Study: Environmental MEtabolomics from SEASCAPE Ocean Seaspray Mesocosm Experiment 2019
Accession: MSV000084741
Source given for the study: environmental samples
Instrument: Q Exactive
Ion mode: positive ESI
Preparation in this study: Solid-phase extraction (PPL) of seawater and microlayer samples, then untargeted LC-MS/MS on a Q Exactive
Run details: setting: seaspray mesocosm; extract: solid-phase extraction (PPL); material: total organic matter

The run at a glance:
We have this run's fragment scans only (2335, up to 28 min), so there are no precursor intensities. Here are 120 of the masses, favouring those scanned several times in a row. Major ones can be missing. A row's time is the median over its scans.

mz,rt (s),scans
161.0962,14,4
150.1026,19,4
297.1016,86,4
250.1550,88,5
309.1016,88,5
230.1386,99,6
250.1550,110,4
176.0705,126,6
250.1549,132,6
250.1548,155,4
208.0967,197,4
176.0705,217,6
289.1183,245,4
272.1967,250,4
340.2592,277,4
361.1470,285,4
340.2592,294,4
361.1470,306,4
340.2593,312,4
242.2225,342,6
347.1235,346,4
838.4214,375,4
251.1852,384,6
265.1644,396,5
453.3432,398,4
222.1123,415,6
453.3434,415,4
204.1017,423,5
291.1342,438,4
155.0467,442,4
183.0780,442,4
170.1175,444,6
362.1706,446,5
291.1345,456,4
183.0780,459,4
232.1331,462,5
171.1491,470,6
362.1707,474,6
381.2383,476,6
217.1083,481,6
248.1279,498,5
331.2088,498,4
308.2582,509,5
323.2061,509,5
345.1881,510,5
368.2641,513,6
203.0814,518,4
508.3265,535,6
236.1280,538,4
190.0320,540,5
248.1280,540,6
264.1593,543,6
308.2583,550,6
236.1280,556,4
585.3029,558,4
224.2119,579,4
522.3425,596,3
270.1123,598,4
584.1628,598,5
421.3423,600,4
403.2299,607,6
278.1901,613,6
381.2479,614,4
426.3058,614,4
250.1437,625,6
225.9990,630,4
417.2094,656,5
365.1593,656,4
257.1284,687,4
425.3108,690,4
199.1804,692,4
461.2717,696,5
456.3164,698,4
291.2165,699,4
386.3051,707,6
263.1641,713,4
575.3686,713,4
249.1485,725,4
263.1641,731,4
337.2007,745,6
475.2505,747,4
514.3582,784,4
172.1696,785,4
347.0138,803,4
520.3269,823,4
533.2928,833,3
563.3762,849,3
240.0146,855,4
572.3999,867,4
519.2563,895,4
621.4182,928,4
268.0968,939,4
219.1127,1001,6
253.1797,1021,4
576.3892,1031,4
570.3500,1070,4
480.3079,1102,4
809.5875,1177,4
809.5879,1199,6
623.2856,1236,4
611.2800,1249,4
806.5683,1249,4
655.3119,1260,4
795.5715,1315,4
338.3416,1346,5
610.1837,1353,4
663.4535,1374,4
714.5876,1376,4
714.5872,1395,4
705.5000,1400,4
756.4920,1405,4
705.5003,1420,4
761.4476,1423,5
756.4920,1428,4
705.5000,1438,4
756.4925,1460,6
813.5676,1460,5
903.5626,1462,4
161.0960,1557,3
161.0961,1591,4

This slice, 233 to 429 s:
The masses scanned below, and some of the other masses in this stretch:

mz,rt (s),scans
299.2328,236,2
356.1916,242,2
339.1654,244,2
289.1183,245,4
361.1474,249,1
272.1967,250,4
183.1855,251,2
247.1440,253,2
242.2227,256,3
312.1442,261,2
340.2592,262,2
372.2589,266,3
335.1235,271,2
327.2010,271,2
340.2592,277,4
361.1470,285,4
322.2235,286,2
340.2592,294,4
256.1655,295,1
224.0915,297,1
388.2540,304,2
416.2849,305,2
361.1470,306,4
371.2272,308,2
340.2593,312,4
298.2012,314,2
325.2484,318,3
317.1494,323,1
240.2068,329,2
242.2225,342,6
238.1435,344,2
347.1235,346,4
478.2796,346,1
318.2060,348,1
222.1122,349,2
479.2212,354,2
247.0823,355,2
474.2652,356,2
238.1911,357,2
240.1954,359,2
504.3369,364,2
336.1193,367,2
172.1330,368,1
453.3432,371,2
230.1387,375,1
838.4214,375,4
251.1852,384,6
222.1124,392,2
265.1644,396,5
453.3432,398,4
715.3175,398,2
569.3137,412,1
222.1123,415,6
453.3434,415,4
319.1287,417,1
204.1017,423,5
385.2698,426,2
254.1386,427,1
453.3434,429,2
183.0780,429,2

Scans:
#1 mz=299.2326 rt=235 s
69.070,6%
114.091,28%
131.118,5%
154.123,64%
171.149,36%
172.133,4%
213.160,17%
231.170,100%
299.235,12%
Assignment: C16H31N2O3+; most likely C16H30N2O3 as [M+H]+. No structure assigned.
Fragment ions: 299.235 = C16H31N2O3+ (precursor) | 231.170 = C11H23N2O3+ (C5H8 lost) | 213.160 = C11H21N2O2+ (C5H10O lost) | 172.133 = C9H18NO2+ | 171.149 = C9H19N2O+ | 154.123 = C9H16NO+ | 131.118 = C6H15N2O+ | 114.091 = C6H12NO+ | 69.070 = C5H9+

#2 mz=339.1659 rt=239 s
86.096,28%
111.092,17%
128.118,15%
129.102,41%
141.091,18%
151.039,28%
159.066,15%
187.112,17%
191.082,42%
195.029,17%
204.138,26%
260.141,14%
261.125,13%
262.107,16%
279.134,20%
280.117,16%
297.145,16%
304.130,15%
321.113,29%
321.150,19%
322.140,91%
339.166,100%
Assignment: Best ion formula, uncertain: C15H23N4O5+.
Fragment ions: 339.166 = C15H23N4O5+ (precursor) | 322.140 = C15H20N3O5+ (NH3 lost) | 304.130 = C15H18N3O4+ (H2O + NH3 lost) | 297.145 = C14H21N2O5+ (CH2N2 lost) | 280.117 = C14H18NO5+ (CH5N3 lost) | 279.134 = C14H19N2O4+ (CH4N2O lost) | 262.107 = C14H16NO4+ (CH7N3O lost) | 204.138 = C13H18NO+ | 195.029 = C9H7O5+ | 191.082 = C10H11N2O2+ | 187.112 = C13H15O+ | 151.039 = C8H7O3+ | 141.091 = C8H13O2+ | 129.102 = C6H13N2O+ | 128.118 = C6H14N3+ | 111.092 = C6H11N2+ | 86.096 = C5H12N+

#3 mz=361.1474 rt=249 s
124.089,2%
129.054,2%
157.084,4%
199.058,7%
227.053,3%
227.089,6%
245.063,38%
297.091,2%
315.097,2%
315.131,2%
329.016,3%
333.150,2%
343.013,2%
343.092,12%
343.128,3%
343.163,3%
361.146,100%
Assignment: Ion formula C15H22N4NaO5+; adduct and structure open. Another ion of the same compound would help confirm this.
Fragment ions: 361.146 = C15H22N4NaO5+ (precursor) | 245.063 = C9H10N4NaO3+ | 157.084 = C6H14NaO3+ | 129.054 = C6H9O3+

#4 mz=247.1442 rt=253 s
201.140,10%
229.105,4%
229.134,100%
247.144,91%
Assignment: Ion formula C14H19N2O2+; adduct and structure open.
Fragment ions: 247.144 = C14H19N2O2+ (precursor) | 229.134 = C14H17N2O+ (H2O lost)

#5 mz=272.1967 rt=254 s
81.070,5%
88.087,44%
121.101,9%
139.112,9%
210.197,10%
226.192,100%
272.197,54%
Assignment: Best ion formula, uncertain: C13H26N3O3+.
Fragment ions: 272.197 = C13H26N3O3+ (precursor) | 226.192 = C12H24N3O+ (CH2O2 lost) | 210.197 = C12H24N3+ (CH2O3 lost) | 139.112 = C9H15O+ | 121.101 = C9H13+ | 88.087 = C3H10N3+ | 81.070 = C6H9+

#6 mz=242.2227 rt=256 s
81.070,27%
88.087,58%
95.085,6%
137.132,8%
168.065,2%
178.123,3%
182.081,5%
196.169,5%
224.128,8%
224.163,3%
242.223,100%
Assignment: Best ion formula, uncertain: C13H28N3O+.
Fragment ions: 242.223 = C13H28N3O+ (precursor) | 196.169 = C12H22NO+ (CH6N2 lost) | 137.132 = C10H17+ | 95.085 = C7H11+ | 88.087 = C3H10N3+ | 81.070 = C6H9+

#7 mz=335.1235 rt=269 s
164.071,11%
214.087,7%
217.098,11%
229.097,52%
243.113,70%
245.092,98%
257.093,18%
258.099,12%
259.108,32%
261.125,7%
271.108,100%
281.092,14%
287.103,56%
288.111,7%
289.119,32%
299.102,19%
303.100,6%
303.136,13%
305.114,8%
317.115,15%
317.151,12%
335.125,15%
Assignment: C16H19N2O6+; most likely C16H18N2O6 as [M+H]+. No structure assigned.
Fragment ions: 335.125 = C16H19N2O6+ (precursor) | 305.114 = C15H17N2O5+ (CH2O lost) | 299.102 = C16H15N2O4+ (2 H2O lost) | 289.119 = C15H17N2O4+ (CH2O2 lost) | 287.103 = C15H15N2O4+ (CH4O2 lost) | 281.092 = C16H13N2O3+ (3 H2O lost) | 271.108 = C15H15N2O3+ (CH2O2 + H2O lost) | 259.108 = C14H15N2O3+ (C2H4O3 lost) | 258.099 = C14H14N2O3+• | 257.093 = C14H13N2O3+ (C2H6O3 lost) | 245.092 = C13H13N2O3+ (C3H6O3 lost) | 243.113 = C14H15N2O2+ (C2H4O4 lost) | 229.097 = C13H13N2O2+ | 217.098 = C12H13N2O2+ | 214.087 = C13H12NO2+ | 164.071 = C9H10NO2+

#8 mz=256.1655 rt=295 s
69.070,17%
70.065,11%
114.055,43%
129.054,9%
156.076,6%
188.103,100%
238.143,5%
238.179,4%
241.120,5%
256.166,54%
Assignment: Best ion formula, uncertain: C12H22N3O3+.
Fragment ions: 256.166 = C12H22N3O3+ (precursor) | 188.103 = C7H14N3O3+ (C5H8 lost) | 156.076 = C6H10N3O2+ | 129.054 = C6H9O3+ | 114.055 = C5H8NO2+ | 70.065 = C4H8N+ | 69.070 = C5H9+

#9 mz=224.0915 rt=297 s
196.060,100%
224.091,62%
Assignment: Ion formula C11H14NO4+; adduct and structure open. This scan alone may not settle the call.
Fragment ions: 224.091 = C11H14NO4+ (precursor) | 196.060 = C9H10NO4+ (C2H4 lost)

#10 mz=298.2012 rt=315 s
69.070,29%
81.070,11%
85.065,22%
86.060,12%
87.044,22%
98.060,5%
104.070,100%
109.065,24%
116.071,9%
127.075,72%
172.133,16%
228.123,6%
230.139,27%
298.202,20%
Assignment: Ion formula C16H28NO4+; adduct and structure open.
Fragment ions: 298.202 = C16H28NO4+ (precursor) | 230.139 = C11H20NO4+ (C5H8 lost) | 228.123 = C11H18NO4+ (C5H10 lost) | 172.133 = C9H18NO2+ | 127.075 = C7H11O2+ | 116.071 = C5H10NO2+ | 109.065 = C7H9O+ | 104.070 = C4H10NO2+ | 98.060 = C5H8NO+ | 87.044 = C4H7O2+ | 86.060 = C4H8NO+ | 85.065 = C5H9O+ | 81.070 = C6H9+ | 69.070 = C5H9+

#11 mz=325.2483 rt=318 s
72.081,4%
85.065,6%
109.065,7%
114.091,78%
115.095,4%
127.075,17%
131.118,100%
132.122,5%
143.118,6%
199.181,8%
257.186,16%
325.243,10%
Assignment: C18H33N2O3+; most likely C18H32N2O3 as [M+H]+. No structure assigned.
Fragment ions: 257.186 = C13H25N2O3+ (C5H8 lost) | 199.181 = C11H23N2O+ | 143.118 = C7H15N2O+ | 131.118 = C6H15N2O+ | 127.075 = C7H11O2+ | 114.091 = C6H12NO+ | 109.065 = C7H9O+ | 85.065 = C5H9O+ | 72.081 = C4H10N+

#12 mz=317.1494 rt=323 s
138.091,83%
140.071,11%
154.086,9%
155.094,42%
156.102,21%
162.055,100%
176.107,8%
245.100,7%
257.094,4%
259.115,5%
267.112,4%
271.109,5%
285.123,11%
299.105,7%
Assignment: Ion formula C17H21N2O4+; adduct and structure open.
Fragment ions: 285.123 = C16H17N2O3+ (CH4O lost) | 267.112 = C16H15N2O2+ | 176.107 = C11H14NO+ | 162.055 = C9H8NO2+ | 156.102 = C8H14NO2+ | 154.086 = C8H12NO2+ | 140.071 = C7H10NO2+ | 138.091 = C8H12NO+

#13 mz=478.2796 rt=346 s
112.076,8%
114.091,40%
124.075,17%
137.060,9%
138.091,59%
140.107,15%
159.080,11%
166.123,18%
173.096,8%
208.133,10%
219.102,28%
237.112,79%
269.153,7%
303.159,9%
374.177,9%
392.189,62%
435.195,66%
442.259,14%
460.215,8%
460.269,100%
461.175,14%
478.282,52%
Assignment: Ion formula C26H40NO7+; adduct and structure open.
Fragment ions: 478.282 = C26H40NO7+ (precursor) | 460.269 = C26H38NO6+ (H2O lost) | 442.259 = C26H36NO5+ (2 H2O lost) | 303.159 = C18H23O4+ | 269.153 = C18H21O2+ | 237.112 = C13H17O4+ | 219.102 = C13H15O3+ | 208.133 = C12H18NO2+ | 173.096 = C12H13O+ | 166.123 = C10H16NO+ | 159.080 = C11H11O+ | 140.107 = C8H14NO+ | 138.091 = C8H12NO+ | 137.060 = C8H9O2+ | 124.075 = C7H10NO+ | 114.091 = C6H12NO+ | 112.076 = C6H10NO+

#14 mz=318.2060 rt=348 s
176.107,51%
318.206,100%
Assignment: Ion formula C19H28NO3+; adduct and structure open.
Fragment ions: 318.206 = C19H28NO3+ (precursor) | 176.107 = C11H14NO+

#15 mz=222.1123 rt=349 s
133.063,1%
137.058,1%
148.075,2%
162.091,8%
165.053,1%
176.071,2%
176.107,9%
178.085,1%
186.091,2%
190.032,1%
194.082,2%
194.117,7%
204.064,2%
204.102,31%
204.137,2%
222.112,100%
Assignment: C12H16NO3+; most likely C12H15NO3 as [M+H]+. No structure assigned.
Fragment ions: 222.112 = C12H16NO3+ (precursor) | 204.102 = C12H14NO2+ (H2O lost) | 194.117 = C11H16NO2+ (CO lost) | 186.091 = C12H12NO+ (2 H2O lost) | 178.085 = C10H12NO2+ (C2H4O lost) | 176.107 = C11H14NO+ (CH2O2 lost) | 176.071 = C10H10NO2+ (C2H6O lost) | 162.091 = C10H12NO+ (C2H4O2 lost)

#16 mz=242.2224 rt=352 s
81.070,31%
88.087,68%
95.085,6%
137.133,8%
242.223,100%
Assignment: Best ion formula, uncertain: C13H28N3O+.
Fragment ions: 242.223 = C13H28N3O+ (precursor) | 137.133 = C10H17+ | 95.085 = C7H11+ | 88.087 = C3H10N3+ | 81.070 = C6H9+

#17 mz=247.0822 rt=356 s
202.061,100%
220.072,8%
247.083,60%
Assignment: C11H11N4O3+; most likely C11H10N4O3 as [M+H]+. No structure assigned.
Fragment ions: 247.083 = C11H11N4O3+ (precursor) | 220.072 = C10H10N3O3+ (HCN lost) | 202.061 = C10H8N3O2+ (CH3NO lost)

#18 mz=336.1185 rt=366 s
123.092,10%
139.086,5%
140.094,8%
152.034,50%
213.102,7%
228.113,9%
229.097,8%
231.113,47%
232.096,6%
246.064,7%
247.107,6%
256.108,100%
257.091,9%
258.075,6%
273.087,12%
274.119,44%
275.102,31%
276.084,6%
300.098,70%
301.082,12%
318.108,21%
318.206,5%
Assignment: Best ion formula, uncertain: C15H18N3O6+.
Chance of each structure for C15H17N3O6 [M+H]+: CC1=C(O)C(=O)C2=C(COC(N)=O)C3(O)C4C(CN3C2=C1O)N4C, p=0.14 | COC1=C(C)C(O)=C2C(=C(COC(N)=O)C3(O)C4NC4CN23)C1=O, p=0.04 | none of these, p=0.82
Fragment ions: 318.108 = C15H16N3O5+ (H2O lost) | 301.082 = C15H13N2O5+ (H2O + NH3 lost) | 300.098 = C15H14N3O4+ (2 H2O lost) | 275.102 = C14H15N2O4+ (CH3NO2 lost) | 274.119 = C14H16N3O3+ (CH2O3 lost) | 273.087 = C14H13N2O4+ (CH5NO2 lost) | 258.075 = C14H12NO4+ (CH6N2O2 lost) | 257.091 = C14H13N2O3+ (CH5NO3 lost) | 256.108 = C14H14N3O2+ (CH4O4 lost) | 247.107 = C13H15N2O3+ (C2H3NO3 lost) | 232.096 = C13H14NO3+ | 231.113 = C13H15N2O2+ | 229.097 = C13H13N2O2+ | 228.113 = C13H14N3O+ | 213.102 = C13H13N2O+ | 152.034 = C7H6NO3+ | 139.086 = C7H11N2O+ | 123.092 = C7H11N2+

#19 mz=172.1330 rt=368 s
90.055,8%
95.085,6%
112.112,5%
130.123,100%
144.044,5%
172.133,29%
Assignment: C9H18NO2+; most likely C9H17NO2 as [M+H]+. No structure assigned.
Fragment ions: 172.133 = C9H18NO2+ (precursor) | 130.123 = C7H16NO+ (C2H2O lost) | 112.112 = C7H14N+ (C2H4O2 lost) | 95.085 = C7H11+ (C2H7NO2 lost) | 90.055 = C3H8NO2+ (C6H10 lost)

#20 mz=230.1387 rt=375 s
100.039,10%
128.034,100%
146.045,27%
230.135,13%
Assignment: Ion formula C11H20NO4+; adduct and structure open.
Fragment ions: 146.045 = C5H8NO4+ (C6H12 lost) | 128.034 = C5H6NO3+ | 100.039 = C4H6NO2+

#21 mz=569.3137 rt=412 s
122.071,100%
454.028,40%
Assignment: [M+Na]+ of C24H50O13: dodecaethylene glycol, OCCOCCOCCOCCOCCOCCOCCOCCOCCOCCOCCOCCO. Class: Organooxygen compounds. Another ion of the same compound would help confirm this.

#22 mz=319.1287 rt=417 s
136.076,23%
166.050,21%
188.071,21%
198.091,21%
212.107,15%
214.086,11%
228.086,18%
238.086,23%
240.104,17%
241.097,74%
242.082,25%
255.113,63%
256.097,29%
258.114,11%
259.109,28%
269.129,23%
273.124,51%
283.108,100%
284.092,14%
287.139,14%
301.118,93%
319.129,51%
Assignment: Tentatively C=CC1=C(C)C(O)(C=C2NC(=O)C(CCC(=O)O)=C2C)NC1=O or a related isomer (C16H18N2O5, [M+H]+).
Chance of each structure for C16H18N2O5 [M+H]+: C=CC1=C(C)C(O)(C=C2NC(=O)C(CCC(=O)O)=C2C)NC1=O, p=0.21 | C=CC1=C(C)C(=O)NC1(O)C=C1NC(=O)C(CCC(=O)O)=C1C, p=0.10 | C=CC1=C(C)C(=O)NC1=CC1(O)NC(=O)C(CCC(=O)O)=C1C, p=0.09 | C=CC1=C(C)C(=CC2(O)NC(=O)C(CCC(=O)O)=C2C)NC1=O, p=0.05 | none of these, p=0.55
Fragment ions: 319.129 = C16H19N2O5+ (precursor) | 301.118 = C16H17N2O4+ (H2O lost) | 284.092 = C16H14NO4+ (H2O + NH3 lost) | 283.108 = C16H15N2O3+ (2 H2O lost) | 273.124 = C15H17N2O3+ (CH2O2 lost) | 256.097 = C15H14NO3+ (CH5NO2 lost) | 255.113 = C15H15N2O2+ (CH2O2 + H2O lost) | 242.082 = C14H12NO3+ (C2H7NO2 lost) | 241.097 = C14H13N2O2+ (C2H6O3 lost) | 238.086 = C15H12NO2+ | 228.086 = C10H14NO5+ (C6H5N lost) | 214.086 = C13H12NO2+ | 212.107 = C14H14NO+ | 198.091 = C13H12NO+ | 188.071 = C11H10NO2+ | 166.050 = C8H8NO3+ | 136.076 = C8H10NO+

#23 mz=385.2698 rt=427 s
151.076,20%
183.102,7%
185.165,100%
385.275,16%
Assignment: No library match. Formula candidates: C20H37N2O5+, score 0.88. Top candidate: [M+H]+ of C20H36N2O5. If C20H37N2O5+: peaks explained: 185.165 C10H21N2O+, 183.102 C10H15O3+, 151.076 C9H11O2+.

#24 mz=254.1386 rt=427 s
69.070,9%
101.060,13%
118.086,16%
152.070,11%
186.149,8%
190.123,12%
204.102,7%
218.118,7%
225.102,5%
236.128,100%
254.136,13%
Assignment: Ion formula C13H20NO4+; adduct and structure open.
Fragment ions: 254.136 = C13H20NO4+ (precursor) | 236.128 = C13H18NO3+ (H2O lost) | 218.118 = C13H16NO2+ (2 H2O lost) | 204.102 = C12H14NO2+ | 190.123 = C12H16NO+ (CH2O2 + H2O lost) | 152.070 = C8H10NO2+ | 118.086 = C5H12NO2+ | 101.060 = C5H9O2+ | 69.070 = C5H9+

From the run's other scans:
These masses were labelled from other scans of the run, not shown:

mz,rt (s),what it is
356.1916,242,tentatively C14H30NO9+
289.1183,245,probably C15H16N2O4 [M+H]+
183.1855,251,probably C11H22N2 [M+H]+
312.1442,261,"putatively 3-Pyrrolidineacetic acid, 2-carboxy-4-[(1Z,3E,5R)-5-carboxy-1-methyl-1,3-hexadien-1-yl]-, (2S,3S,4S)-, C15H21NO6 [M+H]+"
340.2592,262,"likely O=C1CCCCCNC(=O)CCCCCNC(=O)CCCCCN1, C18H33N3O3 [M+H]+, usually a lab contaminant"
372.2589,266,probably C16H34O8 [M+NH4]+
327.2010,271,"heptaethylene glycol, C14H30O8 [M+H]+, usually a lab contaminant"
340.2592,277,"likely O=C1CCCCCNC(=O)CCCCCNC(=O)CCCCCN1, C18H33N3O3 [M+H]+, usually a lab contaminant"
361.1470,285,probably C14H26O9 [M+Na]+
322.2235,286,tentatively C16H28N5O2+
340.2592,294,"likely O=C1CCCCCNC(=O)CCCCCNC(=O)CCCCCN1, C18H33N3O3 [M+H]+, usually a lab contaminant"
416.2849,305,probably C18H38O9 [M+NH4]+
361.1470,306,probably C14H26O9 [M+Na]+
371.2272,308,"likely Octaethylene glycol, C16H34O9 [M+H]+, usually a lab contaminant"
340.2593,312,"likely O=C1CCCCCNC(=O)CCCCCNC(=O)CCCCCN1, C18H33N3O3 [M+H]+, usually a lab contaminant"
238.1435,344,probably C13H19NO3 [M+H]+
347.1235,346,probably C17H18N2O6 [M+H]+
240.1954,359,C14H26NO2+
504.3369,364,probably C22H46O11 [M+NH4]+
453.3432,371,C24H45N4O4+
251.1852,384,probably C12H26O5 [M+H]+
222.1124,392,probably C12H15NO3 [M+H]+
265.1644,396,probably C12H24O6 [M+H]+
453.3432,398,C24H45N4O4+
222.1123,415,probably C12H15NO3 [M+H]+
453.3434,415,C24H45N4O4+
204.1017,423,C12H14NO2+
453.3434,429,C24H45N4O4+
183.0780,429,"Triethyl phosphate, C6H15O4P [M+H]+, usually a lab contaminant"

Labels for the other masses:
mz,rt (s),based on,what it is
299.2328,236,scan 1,probably C16H30N2O3 [M+H]+
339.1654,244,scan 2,tentatively C15H23N4O5+
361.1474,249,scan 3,probably C15H22N4NaO5+
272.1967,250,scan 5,tentatively C13H26N3O3+
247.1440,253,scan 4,C14H19N2O2+
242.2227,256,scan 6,tentatively C13H28N3O+
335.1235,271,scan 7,probably C16H18N2O6 [M+H]+
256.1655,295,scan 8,tentatively C12H22N3O3+
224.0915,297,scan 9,probably C11H14NO4+
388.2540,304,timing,"probably [M+NH4]+ of the molecule that gives 371.2272 (likely Octaethylene glycol), usually a lab contaminant"
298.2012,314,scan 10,C16H28NO4+
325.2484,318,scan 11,probably C18H32N2O3 [M+H]+
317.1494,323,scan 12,C17H21N2O4+
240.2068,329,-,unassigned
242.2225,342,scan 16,tentatively C13H28N3O+
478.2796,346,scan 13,C26H40NO7+
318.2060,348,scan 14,C19H28NO3+
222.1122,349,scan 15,probably C12H15NO3 [M+H]+
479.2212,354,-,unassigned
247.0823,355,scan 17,probably C11H10N4O3 [M+H]+
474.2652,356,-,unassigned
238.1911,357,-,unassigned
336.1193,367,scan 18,tentatively C15H18N3O6+
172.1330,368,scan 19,probably C9H17NO2 [M+H]+
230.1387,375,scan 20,C11H20NO4+
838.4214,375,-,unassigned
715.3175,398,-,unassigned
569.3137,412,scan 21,"likely dodecaethylene glycol, C24H50O13 [M+Na]+, usually a lab contaminant"
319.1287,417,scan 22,"tentatively C=CC1=C(C)C(O)(C=C2NC(=O)C(CCC(=O)O)=C2C)NC1=O or an isomer, C16H18N2O5 [M+H]+"
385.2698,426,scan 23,unassigned
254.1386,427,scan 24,C13H20NO4+

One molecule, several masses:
- At 308 s, 2 masses probably come from one molecule, likely Octaethylene glycol (C16H34O9), usually a lab contaminant: 371.2272 [M+H]+ and 388.2540 [M+NH4]+.